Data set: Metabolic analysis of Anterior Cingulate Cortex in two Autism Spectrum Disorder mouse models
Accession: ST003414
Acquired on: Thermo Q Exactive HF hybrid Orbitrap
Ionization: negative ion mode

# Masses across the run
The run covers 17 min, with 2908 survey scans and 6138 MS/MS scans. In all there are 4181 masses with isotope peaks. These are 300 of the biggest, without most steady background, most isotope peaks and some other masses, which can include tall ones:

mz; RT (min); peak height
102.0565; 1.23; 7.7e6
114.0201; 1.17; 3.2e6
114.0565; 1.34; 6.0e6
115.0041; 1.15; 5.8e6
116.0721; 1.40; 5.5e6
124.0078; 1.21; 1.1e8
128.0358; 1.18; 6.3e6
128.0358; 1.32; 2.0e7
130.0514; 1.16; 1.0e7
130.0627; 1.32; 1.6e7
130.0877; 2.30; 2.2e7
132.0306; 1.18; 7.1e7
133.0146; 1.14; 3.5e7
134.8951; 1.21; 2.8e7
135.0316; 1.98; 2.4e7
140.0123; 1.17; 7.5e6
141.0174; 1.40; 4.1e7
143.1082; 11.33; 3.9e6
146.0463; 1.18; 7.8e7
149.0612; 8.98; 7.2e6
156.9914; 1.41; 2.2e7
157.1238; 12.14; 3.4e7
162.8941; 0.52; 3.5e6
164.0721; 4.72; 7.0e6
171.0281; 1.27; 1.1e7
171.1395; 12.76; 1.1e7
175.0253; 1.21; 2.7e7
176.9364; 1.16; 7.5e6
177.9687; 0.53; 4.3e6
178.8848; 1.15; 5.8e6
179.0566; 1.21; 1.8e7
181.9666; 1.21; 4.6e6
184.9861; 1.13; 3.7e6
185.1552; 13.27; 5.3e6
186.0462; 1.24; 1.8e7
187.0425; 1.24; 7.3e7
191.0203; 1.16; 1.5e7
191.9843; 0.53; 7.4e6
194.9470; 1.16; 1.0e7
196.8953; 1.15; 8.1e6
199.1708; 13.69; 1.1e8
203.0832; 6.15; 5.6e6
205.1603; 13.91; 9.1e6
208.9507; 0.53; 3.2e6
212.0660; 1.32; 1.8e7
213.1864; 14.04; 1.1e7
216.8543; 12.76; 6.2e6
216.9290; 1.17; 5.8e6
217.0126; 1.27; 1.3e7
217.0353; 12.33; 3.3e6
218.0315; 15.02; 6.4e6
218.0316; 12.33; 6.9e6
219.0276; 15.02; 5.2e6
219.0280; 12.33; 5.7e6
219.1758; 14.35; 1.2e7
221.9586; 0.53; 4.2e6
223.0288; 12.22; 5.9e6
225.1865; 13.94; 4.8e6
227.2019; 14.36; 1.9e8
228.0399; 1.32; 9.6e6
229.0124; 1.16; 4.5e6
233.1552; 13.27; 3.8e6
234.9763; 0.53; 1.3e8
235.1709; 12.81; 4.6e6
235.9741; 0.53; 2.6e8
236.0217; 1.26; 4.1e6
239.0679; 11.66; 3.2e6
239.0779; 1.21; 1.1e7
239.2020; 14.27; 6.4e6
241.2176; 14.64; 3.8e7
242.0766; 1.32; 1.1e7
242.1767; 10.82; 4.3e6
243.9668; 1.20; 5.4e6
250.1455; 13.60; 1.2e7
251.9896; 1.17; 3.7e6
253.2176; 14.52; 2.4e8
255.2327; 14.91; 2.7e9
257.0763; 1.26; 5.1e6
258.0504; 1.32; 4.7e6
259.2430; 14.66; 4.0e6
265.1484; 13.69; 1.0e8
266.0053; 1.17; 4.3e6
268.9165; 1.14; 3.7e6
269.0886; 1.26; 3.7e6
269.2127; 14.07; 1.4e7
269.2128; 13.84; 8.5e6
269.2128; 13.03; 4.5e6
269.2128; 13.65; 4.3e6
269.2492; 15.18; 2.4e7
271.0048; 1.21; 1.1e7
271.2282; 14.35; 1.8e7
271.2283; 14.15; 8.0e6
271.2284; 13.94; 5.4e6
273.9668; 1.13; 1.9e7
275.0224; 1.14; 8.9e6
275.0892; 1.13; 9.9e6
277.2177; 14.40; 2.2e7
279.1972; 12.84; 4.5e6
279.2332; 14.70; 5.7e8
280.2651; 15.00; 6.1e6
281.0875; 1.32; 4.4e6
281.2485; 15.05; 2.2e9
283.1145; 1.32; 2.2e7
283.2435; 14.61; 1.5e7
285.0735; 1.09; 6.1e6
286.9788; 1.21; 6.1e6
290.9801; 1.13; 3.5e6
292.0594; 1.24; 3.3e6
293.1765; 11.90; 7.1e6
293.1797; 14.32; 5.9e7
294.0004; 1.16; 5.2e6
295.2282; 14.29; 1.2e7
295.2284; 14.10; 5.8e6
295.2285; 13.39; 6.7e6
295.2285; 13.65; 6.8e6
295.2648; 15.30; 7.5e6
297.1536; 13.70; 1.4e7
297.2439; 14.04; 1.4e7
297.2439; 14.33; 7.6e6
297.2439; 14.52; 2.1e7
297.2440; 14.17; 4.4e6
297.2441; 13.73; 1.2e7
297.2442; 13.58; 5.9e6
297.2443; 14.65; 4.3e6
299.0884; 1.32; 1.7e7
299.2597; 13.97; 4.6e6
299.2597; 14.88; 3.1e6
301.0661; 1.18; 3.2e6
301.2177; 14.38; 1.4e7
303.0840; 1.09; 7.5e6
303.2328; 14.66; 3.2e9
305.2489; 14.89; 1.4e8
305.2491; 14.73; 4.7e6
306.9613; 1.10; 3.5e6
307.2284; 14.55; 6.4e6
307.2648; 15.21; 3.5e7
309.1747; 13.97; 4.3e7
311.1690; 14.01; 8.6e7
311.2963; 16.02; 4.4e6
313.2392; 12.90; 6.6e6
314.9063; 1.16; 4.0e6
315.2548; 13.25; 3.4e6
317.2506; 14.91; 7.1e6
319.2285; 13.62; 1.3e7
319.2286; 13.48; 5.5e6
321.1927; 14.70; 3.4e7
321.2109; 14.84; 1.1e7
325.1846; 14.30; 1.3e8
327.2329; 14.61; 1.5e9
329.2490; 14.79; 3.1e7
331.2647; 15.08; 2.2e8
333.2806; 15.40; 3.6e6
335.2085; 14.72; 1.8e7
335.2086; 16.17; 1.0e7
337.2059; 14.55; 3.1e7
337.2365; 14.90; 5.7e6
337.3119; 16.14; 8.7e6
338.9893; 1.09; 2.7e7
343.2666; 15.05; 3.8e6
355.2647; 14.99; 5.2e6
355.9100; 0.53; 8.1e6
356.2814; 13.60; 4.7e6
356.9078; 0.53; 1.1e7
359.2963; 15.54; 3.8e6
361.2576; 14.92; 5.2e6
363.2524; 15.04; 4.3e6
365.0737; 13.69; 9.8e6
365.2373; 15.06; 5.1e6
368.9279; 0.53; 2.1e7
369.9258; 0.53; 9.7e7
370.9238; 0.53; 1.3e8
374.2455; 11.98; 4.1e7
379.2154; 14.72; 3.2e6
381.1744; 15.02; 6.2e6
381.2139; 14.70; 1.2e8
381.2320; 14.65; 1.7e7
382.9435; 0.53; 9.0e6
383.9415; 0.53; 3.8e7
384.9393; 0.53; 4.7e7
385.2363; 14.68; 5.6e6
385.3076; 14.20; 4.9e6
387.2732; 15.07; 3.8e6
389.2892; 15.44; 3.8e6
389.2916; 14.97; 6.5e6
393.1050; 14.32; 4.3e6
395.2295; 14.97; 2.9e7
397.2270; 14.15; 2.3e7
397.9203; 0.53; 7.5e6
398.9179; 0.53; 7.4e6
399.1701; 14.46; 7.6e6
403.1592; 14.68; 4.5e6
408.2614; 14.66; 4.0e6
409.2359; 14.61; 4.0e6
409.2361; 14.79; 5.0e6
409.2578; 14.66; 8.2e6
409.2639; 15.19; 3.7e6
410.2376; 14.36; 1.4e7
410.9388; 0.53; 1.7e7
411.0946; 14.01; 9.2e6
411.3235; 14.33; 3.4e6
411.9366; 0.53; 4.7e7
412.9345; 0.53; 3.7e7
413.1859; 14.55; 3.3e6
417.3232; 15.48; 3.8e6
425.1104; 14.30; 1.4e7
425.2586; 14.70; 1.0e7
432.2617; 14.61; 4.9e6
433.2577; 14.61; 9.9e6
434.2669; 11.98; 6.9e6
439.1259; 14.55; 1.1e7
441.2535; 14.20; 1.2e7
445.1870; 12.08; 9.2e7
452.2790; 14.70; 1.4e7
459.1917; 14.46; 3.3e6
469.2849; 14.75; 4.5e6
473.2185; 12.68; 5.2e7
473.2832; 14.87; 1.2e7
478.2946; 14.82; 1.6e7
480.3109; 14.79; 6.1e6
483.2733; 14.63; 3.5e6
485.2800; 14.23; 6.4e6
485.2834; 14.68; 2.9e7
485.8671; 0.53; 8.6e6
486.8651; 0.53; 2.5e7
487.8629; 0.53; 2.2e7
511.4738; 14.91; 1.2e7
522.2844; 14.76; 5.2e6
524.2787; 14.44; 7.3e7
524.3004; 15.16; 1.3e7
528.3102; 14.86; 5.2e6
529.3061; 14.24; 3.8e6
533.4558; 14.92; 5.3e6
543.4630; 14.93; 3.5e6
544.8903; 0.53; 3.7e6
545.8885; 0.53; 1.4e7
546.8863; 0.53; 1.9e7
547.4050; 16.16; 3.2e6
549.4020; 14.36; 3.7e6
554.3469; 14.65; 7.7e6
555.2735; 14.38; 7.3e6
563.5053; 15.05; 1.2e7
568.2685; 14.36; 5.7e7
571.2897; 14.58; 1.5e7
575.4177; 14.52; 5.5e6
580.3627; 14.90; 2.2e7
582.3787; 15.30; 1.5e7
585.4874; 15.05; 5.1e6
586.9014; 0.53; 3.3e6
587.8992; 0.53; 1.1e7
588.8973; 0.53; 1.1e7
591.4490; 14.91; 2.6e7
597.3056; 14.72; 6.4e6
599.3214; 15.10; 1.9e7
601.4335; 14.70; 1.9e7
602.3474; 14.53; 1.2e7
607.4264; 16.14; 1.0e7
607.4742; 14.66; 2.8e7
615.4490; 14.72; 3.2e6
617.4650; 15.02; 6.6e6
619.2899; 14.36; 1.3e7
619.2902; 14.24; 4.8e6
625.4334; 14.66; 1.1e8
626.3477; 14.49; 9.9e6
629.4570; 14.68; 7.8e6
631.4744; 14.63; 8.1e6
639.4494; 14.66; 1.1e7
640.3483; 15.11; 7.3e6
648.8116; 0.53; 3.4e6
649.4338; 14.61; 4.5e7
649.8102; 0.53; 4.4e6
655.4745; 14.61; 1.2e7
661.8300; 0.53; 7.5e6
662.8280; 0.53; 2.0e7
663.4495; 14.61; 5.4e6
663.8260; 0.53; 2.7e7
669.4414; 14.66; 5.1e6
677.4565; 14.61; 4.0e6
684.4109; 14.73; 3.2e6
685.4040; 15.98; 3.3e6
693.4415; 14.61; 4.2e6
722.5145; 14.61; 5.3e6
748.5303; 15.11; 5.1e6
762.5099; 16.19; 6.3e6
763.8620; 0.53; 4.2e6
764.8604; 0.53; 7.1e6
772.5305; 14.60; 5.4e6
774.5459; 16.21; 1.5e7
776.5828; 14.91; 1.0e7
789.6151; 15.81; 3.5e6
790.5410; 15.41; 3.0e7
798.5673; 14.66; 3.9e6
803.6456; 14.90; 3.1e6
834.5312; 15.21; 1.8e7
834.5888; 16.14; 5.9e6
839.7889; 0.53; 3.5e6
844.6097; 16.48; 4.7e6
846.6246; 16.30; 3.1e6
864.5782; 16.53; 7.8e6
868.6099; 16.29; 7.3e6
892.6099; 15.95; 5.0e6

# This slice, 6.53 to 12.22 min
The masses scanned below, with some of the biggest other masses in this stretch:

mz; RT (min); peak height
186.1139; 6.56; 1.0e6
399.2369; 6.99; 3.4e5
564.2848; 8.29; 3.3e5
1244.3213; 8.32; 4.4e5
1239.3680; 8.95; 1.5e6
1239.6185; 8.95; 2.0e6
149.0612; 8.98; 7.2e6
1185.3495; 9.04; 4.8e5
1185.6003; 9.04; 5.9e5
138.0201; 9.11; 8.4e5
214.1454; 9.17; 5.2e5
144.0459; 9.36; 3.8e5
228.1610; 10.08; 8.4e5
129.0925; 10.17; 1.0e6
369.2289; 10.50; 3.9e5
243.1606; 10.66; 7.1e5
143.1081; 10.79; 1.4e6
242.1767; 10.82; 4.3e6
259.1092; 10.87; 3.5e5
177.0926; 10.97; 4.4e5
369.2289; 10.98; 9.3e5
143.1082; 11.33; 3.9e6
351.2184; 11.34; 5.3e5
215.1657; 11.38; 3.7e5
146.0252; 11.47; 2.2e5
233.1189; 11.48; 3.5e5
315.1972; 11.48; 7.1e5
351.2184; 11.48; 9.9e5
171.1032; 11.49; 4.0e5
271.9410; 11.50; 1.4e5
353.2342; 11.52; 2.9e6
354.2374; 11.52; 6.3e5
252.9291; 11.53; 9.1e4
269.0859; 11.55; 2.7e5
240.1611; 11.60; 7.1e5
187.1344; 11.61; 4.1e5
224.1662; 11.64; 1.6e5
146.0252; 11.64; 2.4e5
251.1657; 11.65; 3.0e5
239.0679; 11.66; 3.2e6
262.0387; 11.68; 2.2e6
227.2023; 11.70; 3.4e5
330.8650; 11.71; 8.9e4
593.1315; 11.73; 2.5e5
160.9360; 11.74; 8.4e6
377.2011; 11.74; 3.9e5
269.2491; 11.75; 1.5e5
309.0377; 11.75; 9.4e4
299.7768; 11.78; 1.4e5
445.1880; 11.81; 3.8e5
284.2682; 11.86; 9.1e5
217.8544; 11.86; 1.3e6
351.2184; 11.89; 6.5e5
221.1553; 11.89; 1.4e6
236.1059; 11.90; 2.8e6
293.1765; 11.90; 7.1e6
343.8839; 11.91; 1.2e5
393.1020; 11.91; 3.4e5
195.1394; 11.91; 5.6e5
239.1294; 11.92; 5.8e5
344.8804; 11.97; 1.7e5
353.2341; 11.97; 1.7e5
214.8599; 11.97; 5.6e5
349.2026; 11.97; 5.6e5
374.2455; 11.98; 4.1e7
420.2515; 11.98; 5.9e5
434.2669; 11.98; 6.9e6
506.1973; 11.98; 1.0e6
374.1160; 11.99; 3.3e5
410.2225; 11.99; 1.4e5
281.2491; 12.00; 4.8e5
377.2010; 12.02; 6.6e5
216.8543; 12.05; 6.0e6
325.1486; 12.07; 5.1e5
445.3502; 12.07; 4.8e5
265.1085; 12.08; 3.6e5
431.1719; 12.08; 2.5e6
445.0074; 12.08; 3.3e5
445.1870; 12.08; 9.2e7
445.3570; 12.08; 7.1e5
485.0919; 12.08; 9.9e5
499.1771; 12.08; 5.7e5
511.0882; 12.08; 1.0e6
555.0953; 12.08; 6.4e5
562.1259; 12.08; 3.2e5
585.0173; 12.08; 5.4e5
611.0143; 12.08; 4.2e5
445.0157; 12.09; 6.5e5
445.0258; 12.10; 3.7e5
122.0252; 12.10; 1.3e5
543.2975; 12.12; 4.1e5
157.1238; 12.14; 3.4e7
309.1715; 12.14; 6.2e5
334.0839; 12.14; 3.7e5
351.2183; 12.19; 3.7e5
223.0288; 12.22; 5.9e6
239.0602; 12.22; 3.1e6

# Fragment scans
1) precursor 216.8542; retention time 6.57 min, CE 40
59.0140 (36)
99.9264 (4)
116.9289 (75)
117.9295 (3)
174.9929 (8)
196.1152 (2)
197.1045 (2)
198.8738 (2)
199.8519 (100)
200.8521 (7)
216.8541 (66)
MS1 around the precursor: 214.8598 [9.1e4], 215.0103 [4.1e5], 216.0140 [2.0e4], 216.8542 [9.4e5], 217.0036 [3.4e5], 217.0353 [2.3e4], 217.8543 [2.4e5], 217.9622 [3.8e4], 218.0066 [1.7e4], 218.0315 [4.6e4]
Reads as inorganic or metal-containing ion. Confidence 0.80.

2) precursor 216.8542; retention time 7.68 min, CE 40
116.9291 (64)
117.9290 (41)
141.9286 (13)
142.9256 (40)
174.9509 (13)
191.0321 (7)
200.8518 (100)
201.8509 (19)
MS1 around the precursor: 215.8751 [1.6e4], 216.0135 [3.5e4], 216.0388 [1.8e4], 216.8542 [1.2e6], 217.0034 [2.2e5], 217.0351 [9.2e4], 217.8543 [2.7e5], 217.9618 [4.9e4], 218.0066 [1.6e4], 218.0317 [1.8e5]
Reads as inorganic or metal-containing ion. Confidence 0.80.

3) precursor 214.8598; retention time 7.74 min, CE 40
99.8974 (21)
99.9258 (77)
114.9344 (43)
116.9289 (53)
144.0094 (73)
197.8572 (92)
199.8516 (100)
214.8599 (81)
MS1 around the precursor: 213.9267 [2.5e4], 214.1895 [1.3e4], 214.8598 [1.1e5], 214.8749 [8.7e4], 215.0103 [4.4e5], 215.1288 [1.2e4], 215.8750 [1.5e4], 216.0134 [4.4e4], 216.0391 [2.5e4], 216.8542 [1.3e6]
Reads as inorganic or metal-containing ion. Confidence 0.80. The spectrum may be mixed.

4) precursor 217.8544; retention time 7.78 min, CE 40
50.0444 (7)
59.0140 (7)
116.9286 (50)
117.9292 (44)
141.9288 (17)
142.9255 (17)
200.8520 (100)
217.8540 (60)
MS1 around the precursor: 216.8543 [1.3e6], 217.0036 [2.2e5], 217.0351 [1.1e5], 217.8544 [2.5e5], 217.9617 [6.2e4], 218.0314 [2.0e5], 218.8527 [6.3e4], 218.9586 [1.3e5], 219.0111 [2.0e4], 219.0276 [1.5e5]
Reads as inorganic or metal-containing ion. Confidence 0.80. The spectrum may be mixed.

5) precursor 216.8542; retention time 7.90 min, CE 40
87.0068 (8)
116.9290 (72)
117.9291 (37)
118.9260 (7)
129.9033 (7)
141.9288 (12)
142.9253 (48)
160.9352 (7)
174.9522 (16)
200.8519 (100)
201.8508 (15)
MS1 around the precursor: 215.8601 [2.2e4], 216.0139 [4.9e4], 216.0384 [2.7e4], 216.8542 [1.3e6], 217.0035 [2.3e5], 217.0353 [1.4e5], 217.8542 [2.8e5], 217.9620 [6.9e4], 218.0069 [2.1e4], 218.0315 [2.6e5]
Reads as inorganic or metal-containing ion. Confidence 0.80.

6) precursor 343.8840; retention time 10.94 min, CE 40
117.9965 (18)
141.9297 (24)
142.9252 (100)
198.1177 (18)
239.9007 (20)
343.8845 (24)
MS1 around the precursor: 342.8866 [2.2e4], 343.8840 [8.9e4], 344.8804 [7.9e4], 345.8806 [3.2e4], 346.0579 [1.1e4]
Reads as inorganic or metal-containing ion. Confidence 0.65.

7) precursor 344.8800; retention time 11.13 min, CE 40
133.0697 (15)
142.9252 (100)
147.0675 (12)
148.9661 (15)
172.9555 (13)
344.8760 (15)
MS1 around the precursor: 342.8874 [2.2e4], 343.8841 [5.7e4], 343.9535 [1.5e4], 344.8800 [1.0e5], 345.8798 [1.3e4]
Reads as inorganic or metal-containing ion. Confidence 0.65.

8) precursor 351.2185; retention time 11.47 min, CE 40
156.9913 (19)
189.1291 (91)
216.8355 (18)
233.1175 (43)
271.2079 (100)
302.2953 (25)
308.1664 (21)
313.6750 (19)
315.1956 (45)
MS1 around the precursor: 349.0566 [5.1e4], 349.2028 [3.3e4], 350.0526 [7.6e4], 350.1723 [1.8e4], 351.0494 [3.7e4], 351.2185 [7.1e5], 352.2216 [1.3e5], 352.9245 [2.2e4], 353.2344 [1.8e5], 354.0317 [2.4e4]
Likely formula C20H32O5 ([M-H]-, ion C20H31O5-). This scan alone may not settle the call. Confidence 0.84.
Candidates for C20H32O5 [M-H]-, with the chance of each: CCCCCC(O)C=CC1C(=O)CC(O)C1CCCCC=CC(=O)O: 8%; PGI2, CCCCCC(O)C=CC1C(O)CC2OC(=CCCCC(=O)O)CC21: 7%; Prostaglandin H2, CCCCCC(O)C=CC1C2CC(OO2)C1CC=CCCCC(=O)O: 6%; PGD2 (LMFA03010004), CCCCCC(O)C=CC1C(=O)CC(O)C1CC=CCCCC(=O)O: 4%; something else: 75%
Annotated peaks: 189.1291: C13H17O-; 271.2079: C19H27O-

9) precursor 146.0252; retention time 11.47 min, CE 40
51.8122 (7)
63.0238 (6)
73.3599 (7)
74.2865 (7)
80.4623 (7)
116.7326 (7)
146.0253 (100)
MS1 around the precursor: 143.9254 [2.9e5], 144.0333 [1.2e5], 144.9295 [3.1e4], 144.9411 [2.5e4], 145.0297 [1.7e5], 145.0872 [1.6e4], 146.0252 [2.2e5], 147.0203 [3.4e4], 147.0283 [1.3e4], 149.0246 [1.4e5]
Ion formula probably C8H4NO2-. This scan alone may not settle the call.

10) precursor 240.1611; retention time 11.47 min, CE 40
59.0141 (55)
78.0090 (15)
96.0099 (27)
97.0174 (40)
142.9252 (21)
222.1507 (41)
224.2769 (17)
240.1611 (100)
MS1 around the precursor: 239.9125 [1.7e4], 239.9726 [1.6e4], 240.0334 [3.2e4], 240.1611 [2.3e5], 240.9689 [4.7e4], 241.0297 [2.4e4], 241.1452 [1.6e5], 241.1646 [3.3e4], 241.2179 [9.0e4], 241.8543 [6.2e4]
Likely formula C13H23NO3 ([M-H]-, ion C13H22NO3-). Confidence 0.79.
Annotated peaks: 59.0141: C2H3O2-; 96.0099: C4H2NO2-; 97.0174: C4H3NO2-•; 222.1507: C13H20NO2-; 240.1611: precursor

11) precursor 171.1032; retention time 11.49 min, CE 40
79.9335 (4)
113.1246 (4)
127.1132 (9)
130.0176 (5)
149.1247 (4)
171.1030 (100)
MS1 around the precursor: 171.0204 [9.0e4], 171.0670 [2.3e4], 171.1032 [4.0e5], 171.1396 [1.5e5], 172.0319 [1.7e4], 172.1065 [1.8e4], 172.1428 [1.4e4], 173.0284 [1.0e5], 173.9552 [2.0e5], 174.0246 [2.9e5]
Ion formula probably C9H15O3-.

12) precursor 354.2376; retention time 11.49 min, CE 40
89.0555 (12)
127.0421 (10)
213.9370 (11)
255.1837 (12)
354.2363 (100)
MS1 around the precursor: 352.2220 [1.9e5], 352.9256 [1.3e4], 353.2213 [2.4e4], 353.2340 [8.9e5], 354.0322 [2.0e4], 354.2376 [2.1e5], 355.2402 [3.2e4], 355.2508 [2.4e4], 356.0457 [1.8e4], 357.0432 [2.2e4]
Ion formula C20H33O5-; adduct and structure open. What was isolated is the M+1 isotope of that ion.

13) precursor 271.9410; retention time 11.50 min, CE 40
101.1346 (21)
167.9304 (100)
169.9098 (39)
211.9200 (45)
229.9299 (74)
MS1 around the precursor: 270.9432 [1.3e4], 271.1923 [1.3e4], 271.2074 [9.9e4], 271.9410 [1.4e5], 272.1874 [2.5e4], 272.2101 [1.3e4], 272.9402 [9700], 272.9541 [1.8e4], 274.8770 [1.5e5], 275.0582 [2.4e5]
Reads as inorganic or metal-containing ion. Confidence 0.80. The spectrum may be mixed.

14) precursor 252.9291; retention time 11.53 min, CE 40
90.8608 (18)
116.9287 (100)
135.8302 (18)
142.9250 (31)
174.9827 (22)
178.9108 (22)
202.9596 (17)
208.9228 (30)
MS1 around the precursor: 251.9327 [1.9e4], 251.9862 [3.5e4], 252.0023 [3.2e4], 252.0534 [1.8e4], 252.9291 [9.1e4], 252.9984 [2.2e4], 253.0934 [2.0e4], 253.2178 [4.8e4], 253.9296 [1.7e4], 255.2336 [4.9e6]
Reads as inorganic or metal-containing ion. Confidence 0.80. The spectrum may be mixed.

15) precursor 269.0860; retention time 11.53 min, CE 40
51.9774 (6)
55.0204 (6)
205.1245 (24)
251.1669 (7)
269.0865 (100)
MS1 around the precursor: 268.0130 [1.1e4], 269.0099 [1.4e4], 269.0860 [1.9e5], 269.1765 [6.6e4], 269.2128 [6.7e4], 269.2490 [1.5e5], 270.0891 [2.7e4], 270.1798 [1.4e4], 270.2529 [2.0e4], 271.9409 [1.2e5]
Ion formula probably C13H17O4S-. This scan alone may not settle the call. Confidence 0.81. The spectrum may be mixed.
Annotated peaks: 205.1245: C13H17O2-; 269.0865: precursor

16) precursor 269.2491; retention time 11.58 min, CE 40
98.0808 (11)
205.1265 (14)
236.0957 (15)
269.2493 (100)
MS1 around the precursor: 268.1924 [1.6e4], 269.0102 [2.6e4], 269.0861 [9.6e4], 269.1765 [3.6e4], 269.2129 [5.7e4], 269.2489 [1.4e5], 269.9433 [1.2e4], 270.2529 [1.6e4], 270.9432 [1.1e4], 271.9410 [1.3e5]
Ion formula C17H33O2-; adduct and structure open. The spectrum may be mixed.

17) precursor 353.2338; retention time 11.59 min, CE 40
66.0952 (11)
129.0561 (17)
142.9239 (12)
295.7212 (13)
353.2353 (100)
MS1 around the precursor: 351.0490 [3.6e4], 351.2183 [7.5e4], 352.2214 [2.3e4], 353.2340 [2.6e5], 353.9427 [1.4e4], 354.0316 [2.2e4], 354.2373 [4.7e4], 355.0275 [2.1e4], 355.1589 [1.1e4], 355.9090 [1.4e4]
Ion formula probably C20H33O5-.

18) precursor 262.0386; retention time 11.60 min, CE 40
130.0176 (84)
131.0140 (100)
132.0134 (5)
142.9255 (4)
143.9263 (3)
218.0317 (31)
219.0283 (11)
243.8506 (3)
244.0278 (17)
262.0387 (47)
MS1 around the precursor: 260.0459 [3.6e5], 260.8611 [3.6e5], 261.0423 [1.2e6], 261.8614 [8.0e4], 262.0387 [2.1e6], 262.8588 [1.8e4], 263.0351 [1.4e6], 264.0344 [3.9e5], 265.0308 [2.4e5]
Reads as metal adduct ion. Confidence 0.60.

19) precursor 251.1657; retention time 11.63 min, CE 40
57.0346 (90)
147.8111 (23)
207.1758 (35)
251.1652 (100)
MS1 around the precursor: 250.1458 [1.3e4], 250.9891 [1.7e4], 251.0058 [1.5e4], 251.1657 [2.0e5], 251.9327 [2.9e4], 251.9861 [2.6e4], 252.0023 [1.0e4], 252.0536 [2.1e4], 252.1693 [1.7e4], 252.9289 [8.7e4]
Likely formula C15H24O3 ([M-H]-, ion C15H23O3-). Confidence 0.71.
Candidates for C15H24O3 [M-H]-, with the chance of each: 7-methylidene-10-oxo-4-propan-2-ylundec-5-enoic acid, C=C(C=CC(CCC(=O)O)C(C)C)CCC(C)=O: 12%; something else: 88%
Annotated peaks: 57.0346: C3H5O-; 207.1758: C14H23O-; 251.1652: precursor

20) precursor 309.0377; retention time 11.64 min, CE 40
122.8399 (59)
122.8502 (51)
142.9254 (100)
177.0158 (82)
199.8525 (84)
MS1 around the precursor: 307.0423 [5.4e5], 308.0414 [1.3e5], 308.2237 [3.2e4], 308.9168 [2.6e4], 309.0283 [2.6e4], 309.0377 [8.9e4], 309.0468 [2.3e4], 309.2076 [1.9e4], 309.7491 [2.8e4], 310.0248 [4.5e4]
Reads as inorganic or metal-containing ion. Confidence 0.65. The spectrum may be mixed.

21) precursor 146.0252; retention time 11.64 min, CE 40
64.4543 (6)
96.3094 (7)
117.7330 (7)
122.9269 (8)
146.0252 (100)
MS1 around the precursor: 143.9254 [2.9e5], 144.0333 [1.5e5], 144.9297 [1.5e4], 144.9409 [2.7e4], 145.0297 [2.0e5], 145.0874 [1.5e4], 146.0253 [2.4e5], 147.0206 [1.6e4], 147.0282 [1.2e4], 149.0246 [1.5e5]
Ion formula probably C8H4NO2-. This scan alone may not settle the call.

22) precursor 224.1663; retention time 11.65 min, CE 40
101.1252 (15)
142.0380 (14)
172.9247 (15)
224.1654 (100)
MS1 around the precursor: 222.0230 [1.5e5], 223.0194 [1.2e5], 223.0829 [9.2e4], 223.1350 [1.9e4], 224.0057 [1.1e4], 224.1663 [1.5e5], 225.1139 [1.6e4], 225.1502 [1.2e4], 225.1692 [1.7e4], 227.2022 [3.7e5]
Ion formula probably C13H22NO2-. This scan alone may not settle the call.

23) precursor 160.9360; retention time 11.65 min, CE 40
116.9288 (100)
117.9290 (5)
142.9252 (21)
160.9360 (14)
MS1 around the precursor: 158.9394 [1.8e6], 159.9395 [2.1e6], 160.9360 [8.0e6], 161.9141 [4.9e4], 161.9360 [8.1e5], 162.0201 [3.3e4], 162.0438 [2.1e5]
Reads as inorganic or metal-containing ion. Confidence 0.80.

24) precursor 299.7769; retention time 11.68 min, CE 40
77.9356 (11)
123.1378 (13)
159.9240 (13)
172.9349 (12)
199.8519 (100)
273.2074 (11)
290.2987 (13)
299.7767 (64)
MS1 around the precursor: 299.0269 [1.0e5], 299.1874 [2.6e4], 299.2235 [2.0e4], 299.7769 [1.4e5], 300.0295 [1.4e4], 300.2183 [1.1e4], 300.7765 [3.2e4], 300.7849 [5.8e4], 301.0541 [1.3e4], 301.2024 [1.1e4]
Reads as inorganic or metal-containing ion. Confidence 0.65. The spectrum may be mixed.

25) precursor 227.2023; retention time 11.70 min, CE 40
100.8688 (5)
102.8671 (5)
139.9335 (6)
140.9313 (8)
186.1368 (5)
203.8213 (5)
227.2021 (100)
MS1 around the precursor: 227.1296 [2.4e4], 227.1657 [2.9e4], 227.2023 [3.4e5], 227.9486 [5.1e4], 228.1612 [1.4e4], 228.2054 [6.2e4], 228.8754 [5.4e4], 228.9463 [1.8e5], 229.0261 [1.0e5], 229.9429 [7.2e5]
Likely formula C14H28O2 ([M-H]-, ion C14H27O2-).

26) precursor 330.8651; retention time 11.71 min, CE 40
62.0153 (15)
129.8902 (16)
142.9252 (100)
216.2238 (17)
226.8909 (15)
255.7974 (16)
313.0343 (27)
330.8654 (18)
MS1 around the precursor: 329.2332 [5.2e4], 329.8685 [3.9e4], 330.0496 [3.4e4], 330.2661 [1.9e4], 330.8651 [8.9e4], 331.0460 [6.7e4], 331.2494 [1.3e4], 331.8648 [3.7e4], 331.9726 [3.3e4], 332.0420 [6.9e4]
Reads as inorganic or metal-containing ion. Confidence 0.65. The spectrum may be mixed.

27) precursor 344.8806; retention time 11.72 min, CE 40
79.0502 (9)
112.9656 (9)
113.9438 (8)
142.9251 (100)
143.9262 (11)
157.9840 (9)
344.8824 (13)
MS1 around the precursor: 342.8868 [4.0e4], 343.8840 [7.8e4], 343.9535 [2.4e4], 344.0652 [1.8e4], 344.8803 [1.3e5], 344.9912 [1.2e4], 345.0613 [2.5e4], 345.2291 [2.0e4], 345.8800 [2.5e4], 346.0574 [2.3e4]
Reads as inorganic or metal-containing ion. Confidence 0.65.

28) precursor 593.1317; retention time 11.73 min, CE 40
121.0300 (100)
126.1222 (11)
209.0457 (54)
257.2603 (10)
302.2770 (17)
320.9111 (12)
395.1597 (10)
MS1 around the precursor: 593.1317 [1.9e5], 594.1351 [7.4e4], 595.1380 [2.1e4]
Ion formula probably C30H25O13-. This scan alone may not settle the call. Confidence 0.75.
Annotated peaks: 121.0300: C7H5O2-; 209.0457: C10H9O5-

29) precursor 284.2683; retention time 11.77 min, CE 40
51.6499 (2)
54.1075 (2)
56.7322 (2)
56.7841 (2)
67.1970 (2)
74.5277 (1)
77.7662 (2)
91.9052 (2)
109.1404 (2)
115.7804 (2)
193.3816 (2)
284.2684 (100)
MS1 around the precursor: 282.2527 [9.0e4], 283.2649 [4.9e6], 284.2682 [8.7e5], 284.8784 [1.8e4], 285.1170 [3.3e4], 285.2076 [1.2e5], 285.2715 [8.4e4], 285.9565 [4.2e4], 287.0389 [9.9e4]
Ion formula probably C18H35O2-. What was isolated is the M+1 isotope of that ion.

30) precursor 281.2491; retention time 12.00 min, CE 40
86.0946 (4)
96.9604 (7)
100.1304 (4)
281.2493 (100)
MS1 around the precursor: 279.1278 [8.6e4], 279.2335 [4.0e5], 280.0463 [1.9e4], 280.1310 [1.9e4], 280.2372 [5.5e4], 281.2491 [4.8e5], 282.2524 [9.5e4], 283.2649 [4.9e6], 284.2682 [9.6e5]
Ion formula C18H33O2-; adduct and structure open.

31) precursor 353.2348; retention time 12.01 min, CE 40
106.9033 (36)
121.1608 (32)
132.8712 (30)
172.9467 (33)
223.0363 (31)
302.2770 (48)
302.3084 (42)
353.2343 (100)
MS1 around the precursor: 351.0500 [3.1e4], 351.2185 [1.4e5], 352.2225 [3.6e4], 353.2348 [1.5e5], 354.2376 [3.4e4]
Ion formula probably C20H33O5-. This scan alone may not settle the call. Some main peaks are unassigned, so the spectrum may be mixed.

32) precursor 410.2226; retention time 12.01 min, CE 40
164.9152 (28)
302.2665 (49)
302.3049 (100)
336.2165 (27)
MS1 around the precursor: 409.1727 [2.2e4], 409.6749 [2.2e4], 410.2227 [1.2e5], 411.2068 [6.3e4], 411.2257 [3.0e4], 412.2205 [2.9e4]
Ion formula probably C21H33ClN3O3-. Another ion of the same compound would help confirm this. Some main peaks are unassigned, so the spectrum may be mixed.

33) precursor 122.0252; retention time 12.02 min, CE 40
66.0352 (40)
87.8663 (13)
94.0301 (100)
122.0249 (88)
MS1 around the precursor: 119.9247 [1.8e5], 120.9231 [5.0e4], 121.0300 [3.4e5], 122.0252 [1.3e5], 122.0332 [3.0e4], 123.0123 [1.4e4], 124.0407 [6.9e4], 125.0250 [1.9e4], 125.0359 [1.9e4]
Likely formula C6H5NO2 ([M-H]-, ion C6H4NO2-). Confidence 0.92.
Candidates for C6H5NO2 [M-H]-, with the chance of each: 1-ethenylpyrrole-2,3-dione, C=CN1C=CC(=O)C1=O: 6%; 5-hydroxypyridine-2-carbaldehyde, O=Cc1ccc(O)cn1: 3%; 3H-pyrrole-2,4-dicarbaldehyde, O=CC1=CN=C(C=O)C1: 3%; something else: 88%
Annotated peaks: 66.0352: C4H4N-; 94.0301: C5H4NO-; 122.0249: precursor

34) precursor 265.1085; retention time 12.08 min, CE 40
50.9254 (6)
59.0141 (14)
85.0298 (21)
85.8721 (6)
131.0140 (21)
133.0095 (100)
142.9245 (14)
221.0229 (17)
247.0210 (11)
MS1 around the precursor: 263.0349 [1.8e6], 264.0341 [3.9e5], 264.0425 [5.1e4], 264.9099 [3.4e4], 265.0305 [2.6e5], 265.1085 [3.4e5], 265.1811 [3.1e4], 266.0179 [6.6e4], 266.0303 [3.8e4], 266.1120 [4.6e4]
Unknown. The spectrum may be mixed.

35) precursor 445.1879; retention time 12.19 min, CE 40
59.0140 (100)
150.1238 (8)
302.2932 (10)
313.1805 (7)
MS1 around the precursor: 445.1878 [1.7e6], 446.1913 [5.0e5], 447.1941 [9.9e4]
Ion formula C24H29O8-; adduct and structure open. Confidence 0.92.
Annotated peaks: 59.0140: C2H3O2-

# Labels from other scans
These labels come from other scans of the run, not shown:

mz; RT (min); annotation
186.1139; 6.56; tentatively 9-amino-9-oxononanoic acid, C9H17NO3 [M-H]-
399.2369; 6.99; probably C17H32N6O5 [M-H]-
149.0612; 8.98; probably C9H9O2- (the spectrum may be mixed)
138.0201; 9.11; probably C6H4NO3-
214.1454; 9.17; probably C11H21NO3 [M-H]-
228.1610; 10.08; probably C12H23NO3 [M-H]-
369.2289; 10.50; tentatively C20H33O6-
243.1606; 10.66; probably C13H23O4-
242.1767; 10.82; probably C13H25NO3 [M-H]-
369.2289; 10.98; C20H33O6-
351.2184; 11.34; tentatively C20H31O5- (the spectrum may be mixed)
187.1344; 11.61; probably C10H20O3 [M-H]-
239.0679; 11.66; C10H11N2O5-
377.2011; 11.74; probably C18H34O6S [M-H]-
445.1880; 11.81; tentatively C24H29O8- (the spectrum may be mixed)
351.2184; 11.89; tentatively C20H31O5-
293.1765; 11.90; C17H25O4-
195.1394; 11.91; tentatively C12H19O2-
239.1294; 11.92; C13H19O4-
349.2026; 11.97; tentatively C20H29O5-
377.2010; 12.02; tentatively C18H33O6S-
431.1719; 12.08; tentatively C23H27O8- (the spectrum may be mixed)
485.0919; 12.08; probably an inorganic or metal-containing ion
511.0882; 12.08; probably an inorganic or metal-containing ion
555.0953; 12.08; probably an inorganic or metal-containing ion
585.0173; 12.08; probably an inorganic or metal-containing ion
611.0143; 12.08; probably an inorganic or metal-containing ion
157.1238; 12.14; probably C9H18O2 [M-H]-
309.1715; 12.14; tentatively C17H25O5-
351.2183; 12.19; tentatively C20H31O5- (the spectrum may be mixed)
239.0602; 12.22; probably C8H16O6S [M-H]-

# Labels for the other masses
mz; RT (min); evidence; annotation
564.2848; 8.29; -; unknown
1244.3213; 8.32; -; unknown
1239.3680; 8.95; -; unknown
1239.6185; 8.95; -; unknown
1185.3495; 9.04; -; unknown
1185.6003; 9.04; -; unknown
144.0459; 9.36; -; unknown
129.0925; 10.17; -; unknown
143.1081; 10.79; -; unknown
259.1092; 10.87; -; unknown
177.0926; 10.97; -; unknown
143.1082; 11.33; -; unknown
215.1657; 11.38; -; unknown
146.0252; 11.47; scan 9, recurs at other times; tentatively C8H4NO2- (perhaps background, or a peak's tail)
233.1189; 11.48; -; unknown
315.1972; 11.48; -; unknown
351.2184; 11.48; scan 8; probably C20H32O5 [M-H]-
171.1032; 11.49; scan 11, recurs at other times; tentatively C9H15O3- (perhaps background, or a peak's tail)
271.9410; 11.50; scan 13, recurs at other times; probably an inorganic or metal-containing ion (perhaps background, or a peak's tail)
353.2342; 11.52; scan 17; tentatively C20H33O5-
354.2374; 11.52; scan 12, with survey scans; probably an isotope peak of 353.2342
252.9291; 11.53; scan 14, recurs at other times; probably an inorganic or metal-containing ion (perhaps background, or a peak's tail)
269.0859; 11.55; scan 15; tentatively C13H17O4S- (the spectrum may be mixed)
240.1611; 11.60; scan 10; probably C13H23NO3 [M-H]-
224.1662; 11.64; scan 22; tentatively C13H22NO2-
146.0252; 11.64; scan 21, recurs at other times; tentatively C8H4NO2- (perhaps background, or a peak's tail)
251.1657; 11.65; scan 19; probably C15H24O3 [M-H]-
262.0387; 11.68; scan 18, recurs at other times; probably a metal adduct ion (perhaps background, or a peak's tail)
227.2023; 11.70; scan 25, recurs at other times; probably C14H28O2 [M-H]- (perhaps background, or a peak's tail)
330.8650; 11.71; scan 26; probably an inorganic or metal-containing ion
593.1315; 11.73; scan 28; tentatively C30H25O13-
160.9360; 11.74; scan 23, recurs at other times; probably an inorganic or metal-containing ion (perhaps background, or a peak's tail)
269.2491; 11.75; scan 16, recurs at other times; probably C17H33O2- (the spectrum may be mixed) (perhaps background, or a peak's tail)
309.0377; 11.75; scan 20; probably an inorganic or metal-containing ion
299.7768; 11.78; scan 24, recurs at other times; probably an inorganic or metal-containing ion (perhaps background, or a peak's tail)
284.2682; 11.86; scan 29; perhaps an isotope peak of C18H35O2-
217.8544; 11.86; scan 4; probably an inorganic or metal-containing ion
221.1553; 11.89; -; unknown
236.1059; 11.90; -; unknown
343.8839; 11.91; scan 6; probably an inorganic or metal-containing ion
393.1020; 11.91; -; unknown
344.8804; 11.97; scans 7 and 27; probably an inorganic or metal-containing ion
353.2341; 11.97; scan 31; tentatively C20H33O5- (the spectrum may be mixed)
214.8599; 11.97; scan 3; probably an inorganic or metal-containing ion
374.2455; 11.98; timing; probably [M-H]- of the molecule that gives 410.2225 (tentatively C21H33N3O3)
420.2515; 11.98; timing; probably [M+HCOO]- of the molecule that gives 410.2225 (tentatively C21H33N3O3)
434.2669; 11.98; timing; probably [M+CH3COO]- of the molecule that gives 410.2225 (tentatively C21H33N3O3)
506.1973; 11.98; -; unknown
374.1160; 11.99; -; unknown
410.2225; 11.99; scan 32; tentatively C21H33ClN3O3- (the spectrum may be mixed), which with 374.2455, 420.2515 and 434.2669 fits [M+Cl]- of C21H33N3O3
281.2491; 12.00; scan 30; probably C18H33O2-
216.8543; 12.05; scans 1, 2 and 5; probably an inorganic or metal-containing ion
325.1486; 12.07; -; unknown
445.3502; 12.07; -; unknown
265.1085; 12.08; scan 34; unknown
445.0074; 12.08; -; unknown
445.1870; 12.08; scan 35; C24H29O8-
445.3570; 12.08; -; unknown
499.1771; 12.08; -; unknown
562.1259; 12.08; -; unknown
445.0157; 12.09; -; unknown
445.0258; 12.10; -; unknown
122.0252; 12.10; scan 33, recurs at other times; probably C6H5NO2 [M-H]- (perhaps background, or a peak's tail)
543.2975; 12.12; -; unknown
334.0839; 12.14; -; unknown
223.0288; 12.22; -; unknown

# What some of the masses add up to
- At 11.99 min, 4 masses probably come from one molecule, C21H33N3O3: 410.2225 [M+Cl]-, 374.2455 [M-H]-, 420.2515 [M+HCOO]- and 434.2669 [M+CH3COO]-.